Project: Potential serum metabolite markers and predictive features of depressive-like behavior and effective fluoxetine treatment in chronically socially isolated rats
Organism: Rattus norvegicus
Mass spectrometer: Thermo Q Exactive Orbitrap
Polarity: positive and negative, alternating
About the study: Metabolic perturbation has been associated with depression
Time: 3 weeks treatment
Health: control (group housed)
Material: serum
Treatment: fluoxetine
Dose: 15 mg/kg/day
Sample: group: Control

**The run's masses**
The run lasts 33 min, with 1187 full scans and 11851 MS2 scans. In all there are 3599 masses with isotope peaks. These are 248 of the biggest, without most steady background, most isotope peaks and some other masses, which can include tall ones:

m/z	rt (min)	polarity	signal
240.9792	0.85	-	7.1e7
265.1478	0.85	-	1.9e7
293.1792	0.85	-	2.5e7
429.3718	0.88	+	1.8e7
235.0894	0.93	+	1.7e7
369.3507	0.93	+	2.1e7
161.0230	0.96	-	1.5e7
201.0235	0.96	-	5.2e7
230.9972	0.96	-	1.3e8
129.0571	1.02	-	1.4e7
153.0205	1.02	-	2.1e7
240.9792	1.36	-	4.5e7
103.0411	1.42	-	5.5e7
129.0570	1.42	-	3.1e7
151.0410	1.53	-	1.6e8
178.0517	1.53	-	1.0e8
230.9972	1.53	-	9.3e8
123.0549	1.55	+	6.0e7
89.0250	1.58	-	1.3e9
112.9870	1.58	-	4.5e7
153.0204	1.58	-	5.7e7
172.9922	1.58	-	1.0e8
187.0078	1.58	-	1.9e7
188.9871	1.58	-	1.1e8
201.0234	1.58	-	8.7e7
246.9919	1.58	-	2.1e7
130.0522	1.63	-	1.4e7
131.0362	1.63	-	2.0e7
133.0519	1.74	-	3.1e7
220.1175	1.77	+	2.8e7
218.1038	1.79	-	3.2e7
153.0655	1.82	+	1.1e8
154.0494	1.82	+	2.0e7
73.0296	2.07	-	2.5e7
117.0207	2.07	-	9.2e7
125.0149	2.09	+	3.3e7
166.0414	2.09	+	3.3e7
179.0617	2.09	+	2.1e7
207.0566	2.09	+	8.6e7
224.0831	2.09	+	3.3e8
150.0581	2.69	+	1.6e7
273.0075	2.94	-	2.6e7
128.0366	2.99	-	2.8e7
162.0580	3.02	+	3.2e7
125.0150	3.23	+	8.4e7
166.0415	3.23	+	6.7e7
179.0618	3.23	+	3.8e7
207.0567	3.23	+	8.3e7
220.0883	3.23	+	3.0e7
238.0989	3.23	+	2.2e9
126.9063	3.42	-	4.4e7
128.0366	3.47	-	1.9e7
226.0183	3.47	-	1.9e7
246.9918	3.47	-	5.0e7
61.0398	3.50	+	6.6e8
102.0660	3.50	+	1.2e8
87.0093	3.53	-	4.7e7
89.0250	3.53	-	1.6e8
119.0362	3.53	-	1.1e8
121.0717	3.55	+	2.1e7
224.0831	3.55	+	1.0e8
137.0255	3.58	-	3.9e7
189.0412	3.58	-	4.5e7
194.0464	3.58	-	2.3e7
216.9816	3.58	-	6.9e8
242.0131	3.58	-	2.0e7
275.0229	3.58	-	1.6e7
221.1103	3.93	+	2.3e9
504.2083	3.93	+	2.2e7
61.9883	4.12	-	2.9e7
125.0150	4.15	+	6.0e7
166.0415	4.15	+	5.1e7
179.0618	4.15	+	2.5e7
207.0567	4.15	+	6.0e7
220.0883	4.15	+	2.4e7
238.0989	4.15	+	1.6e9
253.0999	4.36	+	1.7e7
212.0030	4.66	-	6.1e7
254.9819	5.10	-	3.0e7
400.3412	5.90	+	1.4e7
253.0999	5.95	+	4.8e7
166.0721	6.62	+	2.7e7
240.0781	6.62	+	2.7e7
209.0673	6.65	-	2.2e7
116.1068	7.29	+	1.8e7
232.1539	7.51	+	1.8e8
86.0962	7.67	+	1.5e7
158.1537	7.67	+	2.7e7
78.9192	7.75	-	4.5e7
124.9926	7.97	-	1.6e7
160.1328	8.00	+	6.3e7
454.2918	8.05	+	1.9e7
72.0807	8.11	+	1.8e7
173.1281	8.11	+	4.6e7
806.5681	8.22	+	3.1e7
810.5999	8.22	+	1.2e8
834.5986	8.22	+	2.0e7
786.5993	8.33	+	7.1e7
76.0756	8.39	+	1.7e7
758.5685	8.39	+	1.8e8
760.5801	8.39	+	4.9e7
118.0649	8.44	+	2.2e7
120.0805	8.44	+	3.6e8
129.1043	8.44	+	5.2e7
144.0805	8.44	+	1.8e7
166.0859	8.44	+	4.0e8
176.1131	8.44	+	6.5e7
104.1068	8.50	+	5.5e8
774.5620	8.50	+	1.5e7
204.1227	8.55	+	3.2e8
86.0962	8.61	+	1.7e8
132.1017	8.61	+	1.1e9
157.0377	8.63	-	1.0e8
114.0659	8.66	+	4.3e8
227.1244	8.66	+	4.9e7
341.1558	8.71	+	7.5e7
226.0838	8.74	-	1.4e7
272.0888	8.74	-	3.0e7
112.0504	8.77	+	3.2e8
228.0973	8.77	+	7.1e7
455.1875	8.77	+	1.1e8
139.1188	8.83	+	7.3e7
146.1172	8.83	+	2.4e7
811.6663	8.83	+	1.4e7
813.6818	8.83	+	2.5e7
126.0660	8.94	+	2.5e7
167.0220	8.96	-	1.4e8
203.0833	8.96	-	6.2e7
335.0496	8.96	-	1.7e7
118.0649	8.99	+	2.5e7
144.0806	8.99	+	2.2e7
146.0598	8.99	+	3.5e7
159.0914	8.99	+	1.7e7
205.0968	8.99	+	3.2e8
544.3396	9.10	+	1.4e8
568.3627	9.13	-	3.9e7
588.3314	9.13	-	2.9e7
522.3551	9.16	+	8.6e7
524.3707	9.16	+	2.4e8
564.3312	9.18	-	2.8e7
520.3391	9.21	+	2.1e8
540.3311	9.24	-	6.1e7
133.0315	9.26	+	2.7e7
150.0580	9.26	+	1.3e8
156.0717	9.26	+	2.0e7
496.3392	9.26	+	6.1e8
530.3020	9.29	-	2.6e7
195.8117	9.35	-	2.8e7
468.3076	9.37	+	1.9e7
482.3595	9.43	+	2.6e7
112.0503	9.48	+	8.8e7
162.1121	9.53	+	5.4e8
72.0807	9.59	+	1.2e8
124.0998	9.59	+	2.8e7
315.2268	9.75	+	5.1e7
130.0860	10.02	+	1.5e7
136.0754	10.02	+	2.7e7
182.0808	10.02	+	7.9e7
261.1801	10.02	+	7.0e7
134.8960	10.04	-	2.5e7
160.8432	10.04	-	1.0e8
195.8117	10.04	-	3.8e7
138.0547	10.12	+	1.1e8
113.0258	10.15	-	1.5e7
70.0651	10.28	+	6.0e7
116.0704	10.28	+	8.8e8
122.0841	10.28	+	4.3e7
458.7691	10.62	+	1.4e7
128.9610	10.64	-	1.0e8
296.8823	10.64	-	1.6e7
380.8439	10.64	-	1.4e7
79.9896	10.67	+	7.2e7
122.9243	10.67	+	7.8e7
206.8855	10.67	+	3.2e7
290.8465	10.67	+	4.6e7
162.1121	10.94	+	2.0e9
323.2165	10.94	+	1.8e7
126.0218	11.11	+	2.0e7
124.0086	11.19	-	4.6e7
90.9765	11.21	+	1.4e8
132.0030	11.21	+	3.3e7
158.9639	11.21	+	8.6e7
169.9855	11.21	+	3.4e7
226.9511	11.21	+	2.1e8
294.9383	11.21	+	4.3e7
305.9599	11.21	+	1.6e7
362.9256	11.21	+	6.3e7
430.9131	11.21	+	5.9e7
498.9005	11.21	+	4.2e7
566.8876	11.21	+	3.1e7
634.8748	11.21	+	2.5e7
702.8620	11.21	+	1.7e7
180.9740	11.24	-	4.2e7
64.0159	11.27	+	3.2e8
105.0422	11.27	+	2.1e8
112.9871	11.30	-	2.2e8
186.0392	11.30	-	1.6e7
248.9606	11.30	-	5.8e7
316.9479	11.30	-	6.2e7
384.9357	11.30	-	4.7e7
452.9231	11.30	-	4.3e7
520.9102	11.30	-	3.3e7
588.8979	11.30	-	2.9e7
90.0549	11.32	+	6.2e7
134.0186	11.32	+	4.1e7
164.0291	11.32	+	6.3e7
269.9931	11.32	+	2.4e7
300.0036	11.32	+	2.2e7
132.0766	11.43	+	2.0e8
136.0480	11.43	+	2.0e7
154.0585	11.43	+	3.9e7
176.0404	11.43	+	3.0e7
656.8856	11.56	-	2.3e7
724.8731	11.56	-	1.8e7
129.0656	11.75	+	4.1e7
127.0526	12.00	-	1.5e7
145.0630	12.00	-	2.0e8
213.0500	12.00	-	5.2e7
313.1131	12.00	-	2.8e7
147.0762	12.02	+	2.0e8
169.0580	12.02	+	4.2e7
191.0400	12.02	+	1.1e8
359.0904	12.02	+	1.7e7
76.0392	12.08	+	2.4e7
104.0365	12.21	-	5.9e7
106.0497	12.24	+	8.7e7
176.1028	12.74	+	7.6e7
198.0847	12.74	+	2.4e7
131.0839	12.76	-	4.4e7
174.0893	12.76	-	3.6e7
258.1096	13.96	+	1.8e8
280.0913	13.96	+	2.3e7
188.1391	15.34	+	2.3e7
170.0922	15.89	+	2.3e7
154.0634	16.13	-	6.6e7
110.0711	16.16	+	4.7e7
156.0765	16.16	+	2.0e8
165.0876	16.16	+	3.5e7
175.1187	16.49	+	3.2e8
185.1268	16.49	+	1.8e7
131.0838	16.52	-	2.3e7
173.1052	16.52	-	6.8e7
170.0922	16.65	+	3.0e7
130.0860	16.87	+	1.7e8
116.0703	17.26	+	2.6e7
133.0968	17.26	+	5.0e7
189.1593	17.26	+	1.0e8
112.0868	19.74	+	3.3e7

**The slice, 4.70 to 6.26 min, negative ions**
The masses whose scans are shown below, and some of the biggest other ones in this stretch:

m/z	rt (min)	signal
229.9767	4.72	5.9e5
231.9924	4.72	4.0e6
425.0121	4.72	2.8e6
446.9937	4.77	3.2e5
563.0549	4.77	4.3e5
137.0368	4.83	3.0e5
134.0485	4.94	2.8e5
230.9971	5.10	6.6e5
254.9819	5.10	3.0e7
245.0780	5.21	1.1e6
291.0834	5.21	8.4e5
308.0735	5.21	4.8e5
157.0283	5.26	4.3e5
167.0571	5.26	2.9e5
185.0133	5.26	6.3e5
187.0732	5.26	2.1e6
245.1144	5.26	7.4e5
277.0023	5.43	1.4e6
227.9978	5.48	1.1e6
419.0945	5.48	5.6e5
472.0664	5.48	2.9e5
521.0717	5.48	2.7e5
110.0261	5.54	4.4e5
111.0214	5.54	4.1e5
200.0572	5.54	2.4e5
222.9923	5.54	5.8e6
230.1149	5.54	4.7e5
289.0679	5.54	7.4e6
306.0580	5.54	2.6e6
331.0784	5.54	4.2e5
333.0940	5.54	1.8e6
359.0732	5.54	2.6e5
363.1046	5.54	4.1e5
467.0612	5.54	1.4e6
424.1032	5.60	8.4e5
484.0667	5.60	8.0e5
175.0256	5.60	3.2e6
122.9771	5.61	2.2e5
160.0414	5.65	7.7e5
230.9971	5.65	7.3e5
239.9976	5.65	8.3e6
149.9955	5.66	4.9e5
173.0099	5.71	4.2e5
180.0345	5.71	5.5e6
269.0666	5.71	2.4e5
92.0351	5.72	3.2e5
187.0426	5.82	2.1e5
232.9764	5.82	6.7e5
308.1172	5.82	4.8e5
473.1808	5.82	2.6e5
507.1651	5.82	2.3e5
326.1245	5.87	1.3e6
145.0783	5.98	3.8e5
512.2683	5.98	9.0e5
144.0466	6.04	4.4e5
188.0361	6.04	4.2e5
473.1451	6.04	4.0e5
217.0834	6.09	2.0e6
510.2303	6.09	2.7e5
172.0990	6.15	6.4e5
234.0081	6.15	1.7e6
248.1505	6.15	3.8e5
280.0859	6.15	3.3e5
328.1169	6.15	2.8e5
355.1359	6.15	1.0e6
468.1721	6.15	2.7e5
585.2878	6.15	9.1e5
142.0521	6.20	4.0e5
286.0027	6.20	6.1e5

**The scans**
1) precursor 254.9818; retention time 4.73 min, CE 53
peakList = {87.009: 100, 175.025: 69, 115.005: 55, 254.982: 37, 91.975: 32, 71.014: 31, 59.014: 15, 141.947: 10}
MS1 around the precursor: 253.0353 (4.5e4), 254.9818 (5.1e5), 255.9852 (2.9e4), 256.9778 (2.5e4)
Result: Likely formula C6H8O9S ([M-H]-, ion C6H7O9S-).
Assigned peaks:
254.982 precursor
175.025 C6H7O6- (SO3 lost)
115.005 C4H3O4- (C2H4O5S lost)
87.009 C3H3O3- (C3H4O6S lost)
71.014 C3H3O2- (C3H4O7S lost)
59.014 C2H3O2- (C4H4O7S lost)
Structure candidates for C6H8O9S [M-H]-, most likely first:
ascorbic acid 2-sulfate, O=C1OC(C(O)CO)C(O)=C1OS(=O)(=O)O: 43%
Ascorbic acid 3-sulfate, O=C1OC(C(O)CO)C(OS(=O)(=O)O)=C1O: 20%
other: 37%

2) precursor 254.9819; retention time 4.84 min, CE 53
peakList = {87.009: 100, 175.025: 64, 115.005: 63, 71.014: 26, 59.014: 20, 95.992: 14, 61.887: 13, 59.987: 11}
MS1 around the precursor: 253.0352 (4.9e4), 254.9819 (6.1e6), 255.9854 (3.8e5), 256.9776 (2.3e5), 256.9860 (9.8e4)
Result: Likely formula C6H8O9S ([M-H]-, ion C6H7O9S-).
Assigned peaks:
175.025 C6H7O6- (SO3 lost)
87.009 C3H3O3- (C3H4O6S lost)
71.014 C3H3O2- (C3H4O7S lost)
59.014 C2H3O2- (C4H4O7S lost)
Structure candidates for C6H8O9S [M-H]-, most likely first:
ascorbic acid 2-sulfate, O=C1OC(C(O)CO)C(O)=C1OS(=O)(=O)O: 43%
Ascorbic acid 3-sulfate, O=C1OC(C(O)CO)C(OS(=O)(=O)O)=C1O: 20%
other: 37%

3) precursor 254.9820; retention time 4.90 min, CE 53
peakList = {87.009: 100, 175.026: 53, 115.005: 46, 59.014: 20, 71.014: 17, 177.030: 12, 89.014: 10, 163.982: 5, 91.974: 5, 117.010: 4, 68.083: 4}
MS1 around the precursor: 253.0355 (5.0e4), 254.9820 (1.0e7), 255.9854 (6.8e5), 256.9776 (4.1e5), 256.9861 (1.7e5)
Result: Likely formula C6H8O9S ([M-H]-, ion C6H7O9S-).
Assigned peaks:
175.026 C6H7O6- (SO3 lost)
87.009 C3H3O3- (C3H4O6S lost)
71.014 C3H3O2- (C3H4O7S lost)
59.014 C2H3O2- (C4H4O7S lost)
Structure candidates for C6H8O9S [M-H]-, most likely first:
ascorbic acid 2-sulfate, O=C1OC(C(O)CO)C(O)=C1OS(=O)(=O)O: 43%
Ascorbic acid 3-sulfate, O=C1OC(C(O)CO)C(OS(=O)(=O)O)=C1O: 20%
other: 37%

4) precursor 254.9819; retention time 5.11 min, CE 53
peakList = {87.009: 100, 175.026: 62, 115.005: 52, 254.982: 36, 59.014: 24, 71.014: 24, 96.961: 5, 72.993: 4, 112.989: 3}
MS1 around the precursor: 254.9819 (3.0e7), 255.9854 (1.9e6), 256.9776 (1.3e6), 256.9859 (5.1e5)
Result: Likely formula C6H8O9S ([M-H]-, ion C6H7O9S-).
Assigned peaks:
254.982 precursor
175.026 C6H7O6- (SO3 lost)
115.005 C4H3O4- (C2H4O5S lost)
96.961 HO4S- (C6H6O5 lost)
87.009 C3H3O3- (C3H4O6S lost)
71.014 C3H3O2- (C3H4O7S lost)
59.014 C2H3O2- (C4H4O7S lost)
Structure candidates for C6H8O9S [M-H]-, most likely first:
ascorbic acid 2-sulfate, O=C1OC(C(O)CO)C(O)=C1OS(=O)(=O)O: 43%
Ascorbic acid 3-sulfate, O=C1OC(C(O)CO)C(OS(=O)(=O)O)=C1O: 20%
other: 37%

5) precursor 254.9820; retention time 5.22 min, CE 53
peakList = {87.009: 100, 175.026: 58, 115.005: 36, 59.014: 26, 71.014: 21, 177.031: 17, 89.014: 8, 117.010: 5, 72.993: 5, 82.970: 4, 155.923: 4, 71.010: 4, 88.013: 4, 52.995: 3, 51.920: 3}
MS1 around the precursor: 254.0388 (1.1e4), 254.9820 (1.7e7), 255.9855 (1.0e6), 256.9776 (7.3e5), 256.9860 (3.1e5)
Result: Likely formula C6H8O9S ([M-H]-, ion C6H7O9S-).
Assigned peaks:
175.026 C6H7O6- (SO3 lost)
87.009 C3H3O3- (C3H4O6S lost)
72.993 C2HO3- (C4H6O6S lost)
71.014 C3H3O2- (C3H4O7S lost)
59.014 C2H3O2- (C4H4O7S lost)
Structure candidates for C6H8O9S [M-H]-, most likely first:
ascorbic acid 2-sulfate, O=C1OC(C(O)CO)C(O)=C1OS(=O)(=O)O: 43%
Ascorbic acid 3-sulfate, O=C1OC(C(O)CO)C(OS(=O)(=O)O)=C1O: 20%
other: 37%

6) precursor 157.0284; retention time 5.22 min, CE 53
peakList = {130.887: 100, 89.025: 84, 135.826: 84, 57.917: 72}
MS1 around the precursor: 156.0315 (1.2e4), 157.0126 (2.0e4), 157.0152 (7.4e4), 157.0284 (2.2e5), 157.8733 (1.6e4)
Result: Likely inorganic or metal-containing ion.

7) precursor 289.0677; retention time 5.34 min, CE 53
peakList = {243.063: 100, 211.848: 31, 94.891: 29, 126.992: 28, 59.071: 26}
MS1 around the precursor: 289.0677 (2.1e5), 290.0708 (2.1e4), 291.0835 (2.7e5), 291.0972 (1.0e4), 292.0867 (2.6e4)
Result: Best ion formula, uncertain: C10H13N2O8-.
Assigned peaks:
243.063 C9H11N2O6- (CH2O2 lost)
126.992 C4HNO4-•

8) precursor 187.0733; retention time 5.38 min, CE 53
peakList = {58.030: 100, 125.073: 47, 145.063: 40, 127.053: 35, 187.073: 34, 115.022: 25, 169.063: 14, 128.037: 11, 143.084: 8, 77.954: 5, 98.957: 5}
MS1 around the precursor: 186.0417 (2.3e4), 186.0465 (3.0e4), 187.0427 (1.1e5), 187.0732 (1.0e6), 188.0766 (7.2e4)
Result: Ion formula C7H11N2O4-; adduct and structure open. Likely class: Carboxylic acids and derivatives.
Assigned peaks:
187.073 precursor
169.063 C7H9N2O3- (H2O lost)
145.063 C5H9N2O3- (C2H2O lost)
143.084 C6H11N2O2- (CO2 lost)
128.037 C5H6NO3- (C2H5NO lost)
125.073 C6H9N2O- (CH2O3 lost)
58.030 C2H4NO- (C5H7NO3 lost)

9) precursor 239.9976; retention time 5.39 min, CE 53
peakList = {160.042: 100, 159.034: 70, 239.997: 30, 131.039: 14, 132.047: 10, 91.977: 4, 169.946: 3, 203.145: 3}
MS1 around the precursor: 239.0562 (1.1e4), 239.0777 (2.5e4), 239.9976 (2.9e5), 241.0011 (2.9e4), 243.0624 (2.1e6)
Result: Best ion formula, uncertain: C9H6NO5S-.
Assigned peaks:
239.997 precursor
160.042 C9H6NO2- (SO3 lost)
159.034 C9H5NO2-•
132.047 C8H6NO- (CO4S lost)
131.039 C8H5NO-•

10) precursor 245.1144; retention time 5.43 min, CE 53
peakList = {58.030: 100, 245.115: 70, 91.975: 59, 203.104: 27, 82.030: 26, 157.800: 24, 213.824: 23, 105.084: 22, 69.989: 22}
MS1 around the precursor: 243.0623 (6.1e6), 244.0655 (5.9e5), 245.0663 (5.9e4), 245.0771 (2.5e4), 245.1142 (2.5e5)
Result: Precursor loses C2H2O to 203.104.

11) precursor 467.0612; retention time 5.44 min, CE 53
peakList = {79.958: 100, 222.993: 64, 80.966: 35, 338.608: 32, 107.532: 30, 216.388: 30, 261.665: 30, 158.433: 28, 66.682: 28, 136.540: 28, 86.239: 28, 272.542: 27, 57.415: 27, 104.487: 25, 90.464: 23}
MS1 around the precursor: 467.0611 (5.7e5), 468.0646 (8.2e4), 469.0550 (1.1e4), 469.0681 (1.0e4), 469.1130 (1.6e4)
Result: Likely inorganic or metal-containing ion.

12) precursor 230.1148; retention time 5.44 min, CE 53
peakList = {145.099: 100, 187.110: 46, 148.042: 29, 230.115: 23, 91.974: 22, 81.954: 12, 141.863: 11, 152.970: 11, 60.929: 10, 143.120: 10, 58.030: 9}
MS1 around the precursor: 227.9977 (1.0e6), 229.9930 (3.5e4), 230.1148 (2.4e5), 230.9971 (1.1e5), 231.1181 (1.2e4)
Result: Tentatively N-acetylhomocitrulline, CC(=O)NC(CCCCNC(N)=O)C(=O)O (C9H17N3O4, [M-H]-). Likely class: Carboxylic acids and derivatives.
Assigned peaks:
230.115 precursor
187.110 C8H15N2O3- (HNCO lost)
148.042 C8H6NO2-
145.099 C6H13N2O2- (C3H3NO2 lost)
143.120 C7H15N2O- (C2HNO3 lost)
58.030 C2H4NO- (C7H12N2O3 lost)
Structure candidates for C9H17N3O4 [M-H]-, most likely first:
N-acetylhomocitrulline, CC(=O)NC(CCCCNC(N)=O)C(=O)O: 66%
other: 34%

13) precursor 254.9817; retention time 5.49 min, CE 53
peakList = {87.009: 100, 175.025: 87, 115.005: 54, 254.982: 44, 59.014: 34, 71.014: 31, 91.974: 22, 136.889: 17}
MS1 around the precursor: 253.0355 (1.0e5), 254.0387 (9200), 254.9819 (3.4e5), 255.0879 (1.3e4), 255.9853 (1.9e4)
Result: Likely formula C6H8O9S ([M-H]-, ion C6H7O9S-).
Assigned peaks:
254.982 precursor
175.025 C6H7O6- (SO3 lost)
115.005 C4H3O4- (C2H4O5S lost)
87.009 C3H3O3- (C3H4O6S lost)
71.014 C3H3O2- (C3H4O7S lost)
59.014 C2H3O2- (C4H4O7S lost)
Structure candidates for C6H8O9S [M-H]-, most likely first:
ascorbic acid 2-sulfate, O=C1OC(C(O)CO)C(O)=C1OS(=O)(=O)O: 43%
Ascorbic acid 3-sulfate, O=C1OC(C(O)CO)C(OS(=O)(=O)O)=C1O: 20%
other: 37%

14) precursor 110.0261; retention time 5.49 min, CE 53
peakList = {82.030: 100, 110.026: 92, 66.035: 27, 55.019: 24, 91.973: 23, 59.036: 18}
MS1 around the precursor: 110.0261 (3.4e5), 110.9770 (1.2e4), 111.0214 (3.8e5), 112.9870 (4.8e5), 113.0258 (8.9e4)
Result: Unknown.

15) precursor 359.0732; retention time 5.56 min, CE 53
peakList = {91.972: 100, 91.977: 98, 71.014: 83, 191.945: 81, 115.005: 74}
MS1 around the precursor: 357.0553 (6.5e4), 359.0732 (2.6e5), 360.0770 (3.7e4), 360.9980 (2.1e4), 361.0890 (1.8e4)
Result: Likely inorganic or metal-containing ion.

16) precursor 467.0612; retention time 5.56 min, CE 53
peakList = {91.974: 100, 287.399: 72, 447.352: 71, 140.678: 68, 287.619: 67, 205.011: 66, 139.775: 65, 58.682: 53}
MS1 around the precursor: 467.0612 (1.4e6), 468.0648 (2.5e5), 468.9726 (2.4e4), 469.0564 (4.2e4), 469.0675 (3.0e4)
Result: Likely inorganic or metal-containing ion. A better scan would help confirm this.

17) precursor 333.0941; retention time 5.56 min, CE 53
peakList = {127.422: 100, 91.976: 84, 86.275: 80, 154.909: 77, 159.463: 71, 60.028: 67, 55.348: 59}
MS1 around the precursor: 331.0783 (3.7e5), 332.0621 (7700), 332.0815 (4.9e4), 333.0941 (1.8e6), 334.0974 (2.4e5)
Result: Ion formula C12H17N2O9-; adduct and structure open. A better scan would help confirm this. Much of the strong signal is not assigned to this ion.

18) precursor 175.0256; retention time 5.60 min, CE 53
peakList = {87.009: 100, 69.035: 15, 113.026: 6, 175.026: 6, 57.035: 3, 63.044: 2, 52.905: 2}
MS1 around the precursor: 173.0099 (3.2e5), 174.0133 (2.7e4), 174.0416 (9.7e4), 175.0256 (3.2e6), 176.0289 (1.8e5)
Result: The ion at 87.009 would be the monomer if this is a proton-bound dimer.

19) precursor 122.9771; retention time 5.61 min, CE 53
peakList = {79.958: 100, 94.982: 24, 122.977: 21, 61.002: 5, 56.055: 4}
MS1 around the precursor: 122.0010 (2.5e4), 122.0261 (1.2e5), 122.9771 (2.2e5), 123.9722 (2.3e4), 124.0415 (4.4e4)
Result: Likely inorganic or metal-containing ion.

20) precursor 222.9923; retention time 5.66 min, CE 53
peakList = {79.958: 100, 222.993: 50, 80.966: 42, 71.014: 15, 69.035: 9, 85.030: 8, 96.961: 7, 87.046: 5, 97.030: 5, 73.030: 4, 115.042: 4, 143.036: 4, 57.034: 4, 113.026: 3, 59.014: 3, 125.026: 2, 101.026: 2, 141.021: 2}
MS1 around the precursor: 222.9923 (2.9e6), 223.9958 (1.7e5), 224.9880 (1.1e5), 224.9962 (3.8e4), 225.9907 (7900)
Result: Likely formula C6H8O7S ([M-H]-, ion C6H7O7S-).
Assigned peaks:
222.993 precursor
97.030 C5H5O2- (CH2O5S lost)
96.961 HO4S- (C6H6O3 lost)
87.046 C4H7O2- (C2O5S lost)
85.030 C4H5O2- (C2H2O5S lost)
80.966 HO3S- (C6H6O4 lost)
73.030 C3H5O2- (C3H2O5S lost)
71.014 C3H3O2- (C3H4O5S lost)
69.035 C4H5O- (C2H2O6S lost)

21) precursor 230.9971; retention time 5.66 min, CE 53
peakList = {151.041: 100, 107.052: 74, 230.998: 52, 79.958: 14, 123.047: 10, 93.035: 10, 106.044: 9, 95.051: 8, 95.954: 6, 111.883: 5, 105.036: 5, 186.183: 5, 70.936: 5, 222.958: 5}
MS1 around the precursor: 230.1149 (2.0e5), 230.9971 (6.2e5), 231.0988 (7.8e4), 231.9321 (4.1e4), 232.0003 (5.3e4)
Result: Likely formula C8H8O6S ([M-H]-, ion C8H7O6S-). Likely class: Organic sulfuric acids and derivatives.
Assigned peaks:
230.998 precursor
151.041 C8H7O3- (SO3 lost)
107.052 C7H7O- (CO5S lost)
95.051 C6H7O- (C2O5S lost)
93.035 C6H5O- (C2H2O5S lost)
Structure candidates for C8H8O6S [M-H]-, most likely first:
2-[4-(sulfooxy)phenyl]acetic acid, O=C(O)Cc1ccc(OS(=O)(=O)O)cc1: 50%
other: 50%

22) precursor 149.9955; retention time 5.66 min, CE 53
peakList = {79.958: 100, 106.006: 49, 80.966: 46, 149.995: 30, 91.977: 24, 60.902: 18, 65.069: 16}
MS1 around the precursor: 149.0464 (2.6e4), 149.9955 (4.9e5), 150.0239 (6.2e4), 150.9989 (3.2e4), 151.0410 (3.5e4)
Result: Likely inorganic or metal-containing ion.

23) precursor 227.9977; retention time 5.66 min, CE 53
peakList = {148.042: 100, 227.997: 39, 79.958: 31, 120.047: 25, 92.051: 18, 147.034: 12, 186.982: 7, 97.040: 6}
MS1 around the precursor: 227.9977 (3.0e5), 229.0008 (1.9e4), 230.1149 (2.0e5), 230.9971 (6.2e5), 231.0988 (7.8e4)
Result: Likely formula C8H7NO5S ([M-H]-, ion C8H6NO5S-).
Assigned peaks:
227.997 precursor
148.042 C8H6NO2- (SO3 lost)
147.034 C8H5NO2-•
92.051 C6H6N- (C2O5S lost)

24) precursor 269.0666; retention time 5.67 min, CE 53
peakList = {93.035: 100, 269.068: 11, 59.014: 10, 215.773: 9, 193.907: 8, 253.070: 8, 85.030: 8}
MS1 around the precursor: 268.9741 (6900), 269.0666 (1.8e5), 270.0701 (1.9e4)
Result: Best ion formula, uncertain: C12H13O7-.
Assigned peaks:
269.068 precursor
93.035 C6H5O- (C6H8O6 lost)
85.030 C4H5O2- (C8H8O5 lost)
59.014 C2H3O2-
Structure candidates for C12H14O7 [M-H]-, most likely first:
Phenyl glucuronide, O=C(O)C1OC(Oc2ccccc2)C(O)C(O)C1O: 11%
O=C(Oc1ccccc1)C1OC(O)C(O)C(O)C1O: 7%
O=C(O)c1ccc(OC2OC(CO)C(O)C2O)cc1: 5%
other: 77%

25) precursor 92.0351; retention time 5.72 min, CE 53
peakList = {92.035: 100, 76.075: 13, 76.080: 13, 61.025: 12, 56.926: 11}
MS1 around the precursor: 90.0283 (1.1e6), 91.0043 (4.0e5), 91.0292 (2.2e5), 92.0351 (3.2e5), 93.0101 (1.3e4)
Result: Best ion formula, uncertain: C2H6NO3-.

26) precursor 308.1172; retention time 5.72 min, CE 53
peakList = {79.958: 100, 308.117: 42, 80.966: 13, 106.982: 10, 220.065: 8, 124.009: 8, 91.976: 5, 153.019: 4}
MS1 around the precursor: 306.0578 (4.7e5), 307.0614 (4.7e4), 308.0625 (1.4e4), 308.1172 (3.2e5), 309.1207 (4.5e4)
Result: Best ion formula, uncertain: C12H22NO6S-.
Assigned peaks:
308.117 precursor
220.065 C8H14NO4S- (C4H8O2 lost)
80.966 HO3S-

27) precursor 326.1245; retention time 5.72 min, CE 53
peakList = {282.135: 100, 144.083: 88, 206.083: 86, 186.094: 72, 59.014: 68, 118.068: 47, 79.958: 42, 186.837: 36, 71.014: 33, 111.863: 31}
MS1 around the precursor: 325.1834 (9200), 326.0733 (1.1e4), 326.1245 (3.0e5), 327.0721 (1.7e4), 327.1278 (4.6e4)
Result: Best ion formula, uncertain: C15H20NO7-. A better scan would help confirm this.
Assigned peaks:
282.135 C14H20NO5- (CO2 lost)
206.083 C11H12NO3- (C4H8O4 lost)
186.094 C12H12NO- (C3H8O6 lost)
144.083 C10H10N- (C5H10O7 lost)
71.014 C3H3O2-
59.014 C2H3O2-

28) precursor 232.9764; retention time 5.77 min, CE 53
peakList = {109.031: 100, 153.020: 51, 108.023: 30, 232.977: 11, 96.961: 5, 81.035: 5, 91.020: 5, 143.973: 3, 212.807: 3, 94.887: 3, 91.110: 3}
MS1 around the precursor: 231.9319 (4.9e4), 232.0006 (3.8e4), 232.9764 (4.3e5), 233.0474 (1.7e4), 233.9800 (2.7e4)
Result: Ion formula C7H5O7S-; adduct and structure open. Likely class: Organic sulfuric acids and derivatives.
Assigned peaks:
232.977 precursor
153.020 C7H5O4- (SO3 lost)
109.031 C6H5O2- (CO5S lost)
108.023 C6H4O2-•
96.961 HO4S- (C7H4O3 lost)
81.035 C5H5O- (C2O6S lost)

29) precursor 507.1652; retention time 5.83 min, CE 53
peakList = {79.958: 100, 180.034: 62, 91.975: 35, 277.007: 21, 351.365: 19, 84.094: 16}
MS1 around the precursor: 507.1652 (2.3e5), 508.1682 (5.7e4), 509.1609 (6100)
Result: Tentative formulas, best first: C20H31N2O11S- 0.22.

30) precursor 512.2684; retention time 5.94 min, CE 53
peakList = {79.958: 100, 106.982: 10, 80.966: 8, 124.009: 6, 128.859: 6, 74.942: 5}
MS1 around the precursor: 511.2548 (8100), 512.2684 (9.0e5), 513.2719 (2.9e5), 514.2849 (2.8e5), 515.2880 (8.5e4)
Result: Likely formula C26H43NO7S ([M-H]-, ion C26H42NO7S-). Likely class: Steroids and steroid derivatives.
Assigned peaks:
124.009 C2H6NO3S-
106.982 C2H3O3S-
80.966 HO3S-
Structure candidates for C26H43NO7S [M-H]-, most likely first:
CC(C=CC(=O)NCCS(=O)(=O)O)C1CCC2C3C(O)C(O)C4CC(O)CCC4(C)C3CCC12C: 9%
CC(CCC(=O)NCCS(=O)(=O)O)C1CCC2C3C(O)C=C4CC(O)CCC4(C)C3CC(O)C12C (in silico): 4%
other: 87%

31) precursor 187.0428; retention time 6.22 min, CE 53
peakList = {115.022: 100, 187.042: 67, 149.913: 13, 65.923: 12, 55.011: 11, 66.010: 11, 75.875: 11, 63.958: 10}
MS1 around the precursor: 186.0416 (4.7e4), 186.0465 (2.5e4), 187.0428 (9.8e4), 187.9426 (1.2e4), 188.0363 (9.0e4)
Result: Tentative formulas, best first: C8H11O3S- 0.33.

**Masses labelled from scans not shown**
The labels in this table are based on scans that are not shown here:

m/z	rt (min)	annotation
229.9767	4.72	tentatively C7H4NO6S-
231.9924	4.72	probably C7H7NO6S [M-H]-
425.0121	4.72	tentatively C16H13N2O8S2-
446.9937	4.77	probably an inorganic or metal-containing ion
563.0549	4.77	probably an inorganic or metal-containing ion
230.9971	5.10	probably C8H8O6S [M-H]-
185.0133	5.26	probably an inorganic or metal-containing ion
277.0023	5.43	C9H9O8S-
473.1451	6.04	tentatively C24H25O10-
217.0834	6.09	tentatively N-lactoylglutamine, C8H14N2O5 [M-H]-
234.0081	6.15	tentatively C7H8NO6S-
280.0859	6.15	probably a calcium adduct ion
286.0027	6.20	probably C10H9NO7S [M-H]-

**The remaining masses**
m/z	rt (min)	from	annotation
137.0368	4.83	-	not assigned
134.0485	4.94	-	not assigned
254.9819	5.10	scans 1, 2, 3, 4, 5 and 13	probably C6H8O9S [M-H]-
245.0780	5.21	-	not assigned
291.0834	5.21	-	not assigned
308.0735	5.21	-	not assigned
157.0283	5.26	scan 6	probably an inorganic or metal-containing ion
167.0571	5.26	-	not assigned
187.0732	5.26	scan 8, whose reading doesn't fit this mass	not assigned
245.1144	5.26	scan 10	not assigned
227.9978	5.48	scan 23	probably C8H7NO5S [M-H]-
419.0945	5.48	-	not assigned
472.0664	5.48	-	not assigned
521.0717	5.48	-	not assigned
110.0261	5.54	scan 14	not assigned
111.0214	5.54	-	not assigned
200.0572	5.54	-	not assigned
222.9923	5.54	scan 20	probably C6H8O7S [M-H]-
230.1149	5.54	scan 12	tentatively N-acetylhomocitrulline, C9H17N3O4 [M-H]-
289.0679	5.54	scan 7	tentatively C10H13N2O8-
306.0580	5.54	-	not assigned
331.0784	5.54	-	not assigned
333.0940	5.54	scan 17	probably C12H17N2O9- (the spectrum may be mixed)
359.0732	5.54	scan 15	probably an inorganic or metal-containing ion
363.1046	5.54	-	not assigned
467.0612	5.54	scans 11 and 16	probably an inorganic or metal-containing ion
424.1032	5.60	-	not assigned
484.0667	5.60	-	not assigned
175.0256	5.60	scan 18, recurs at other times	not assigned (perhaps background, or a peak's tail)
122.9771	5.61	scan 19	probably an inorganic or metal-containing ion
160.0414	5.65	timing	probably an in-source fragment of the molecule that gives 239.9976 (tentatively C9H6NO5S-)
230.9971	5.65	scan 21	probably C8H8O6S [M-H]-
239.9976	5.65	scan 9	tentatively C9H6NO5S-
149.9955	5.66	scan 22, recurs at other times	probably an inorganic or metal-containing ion (perhaps background, or a peak's tail)
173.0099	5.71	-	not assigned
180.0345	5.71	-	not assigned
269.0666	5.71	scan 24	tentatively C12H13O7-
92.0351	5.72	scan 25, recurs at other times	tentatively C2H6NO3- (perhaps background, or a peak's tail)
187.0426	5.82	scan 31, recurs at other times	not assigned (perhaps background, or a peak's tail)
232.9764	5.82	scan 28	C7H5O7S-
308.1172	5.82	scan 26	tentatively C12H22NO6S-
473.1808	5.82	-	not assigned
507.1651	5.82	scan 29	not assigned
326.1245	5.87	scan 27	tentatively C15H20NO7-
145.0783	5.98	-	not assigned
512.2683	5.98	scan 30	probably C26H43NO7S [M-H]-
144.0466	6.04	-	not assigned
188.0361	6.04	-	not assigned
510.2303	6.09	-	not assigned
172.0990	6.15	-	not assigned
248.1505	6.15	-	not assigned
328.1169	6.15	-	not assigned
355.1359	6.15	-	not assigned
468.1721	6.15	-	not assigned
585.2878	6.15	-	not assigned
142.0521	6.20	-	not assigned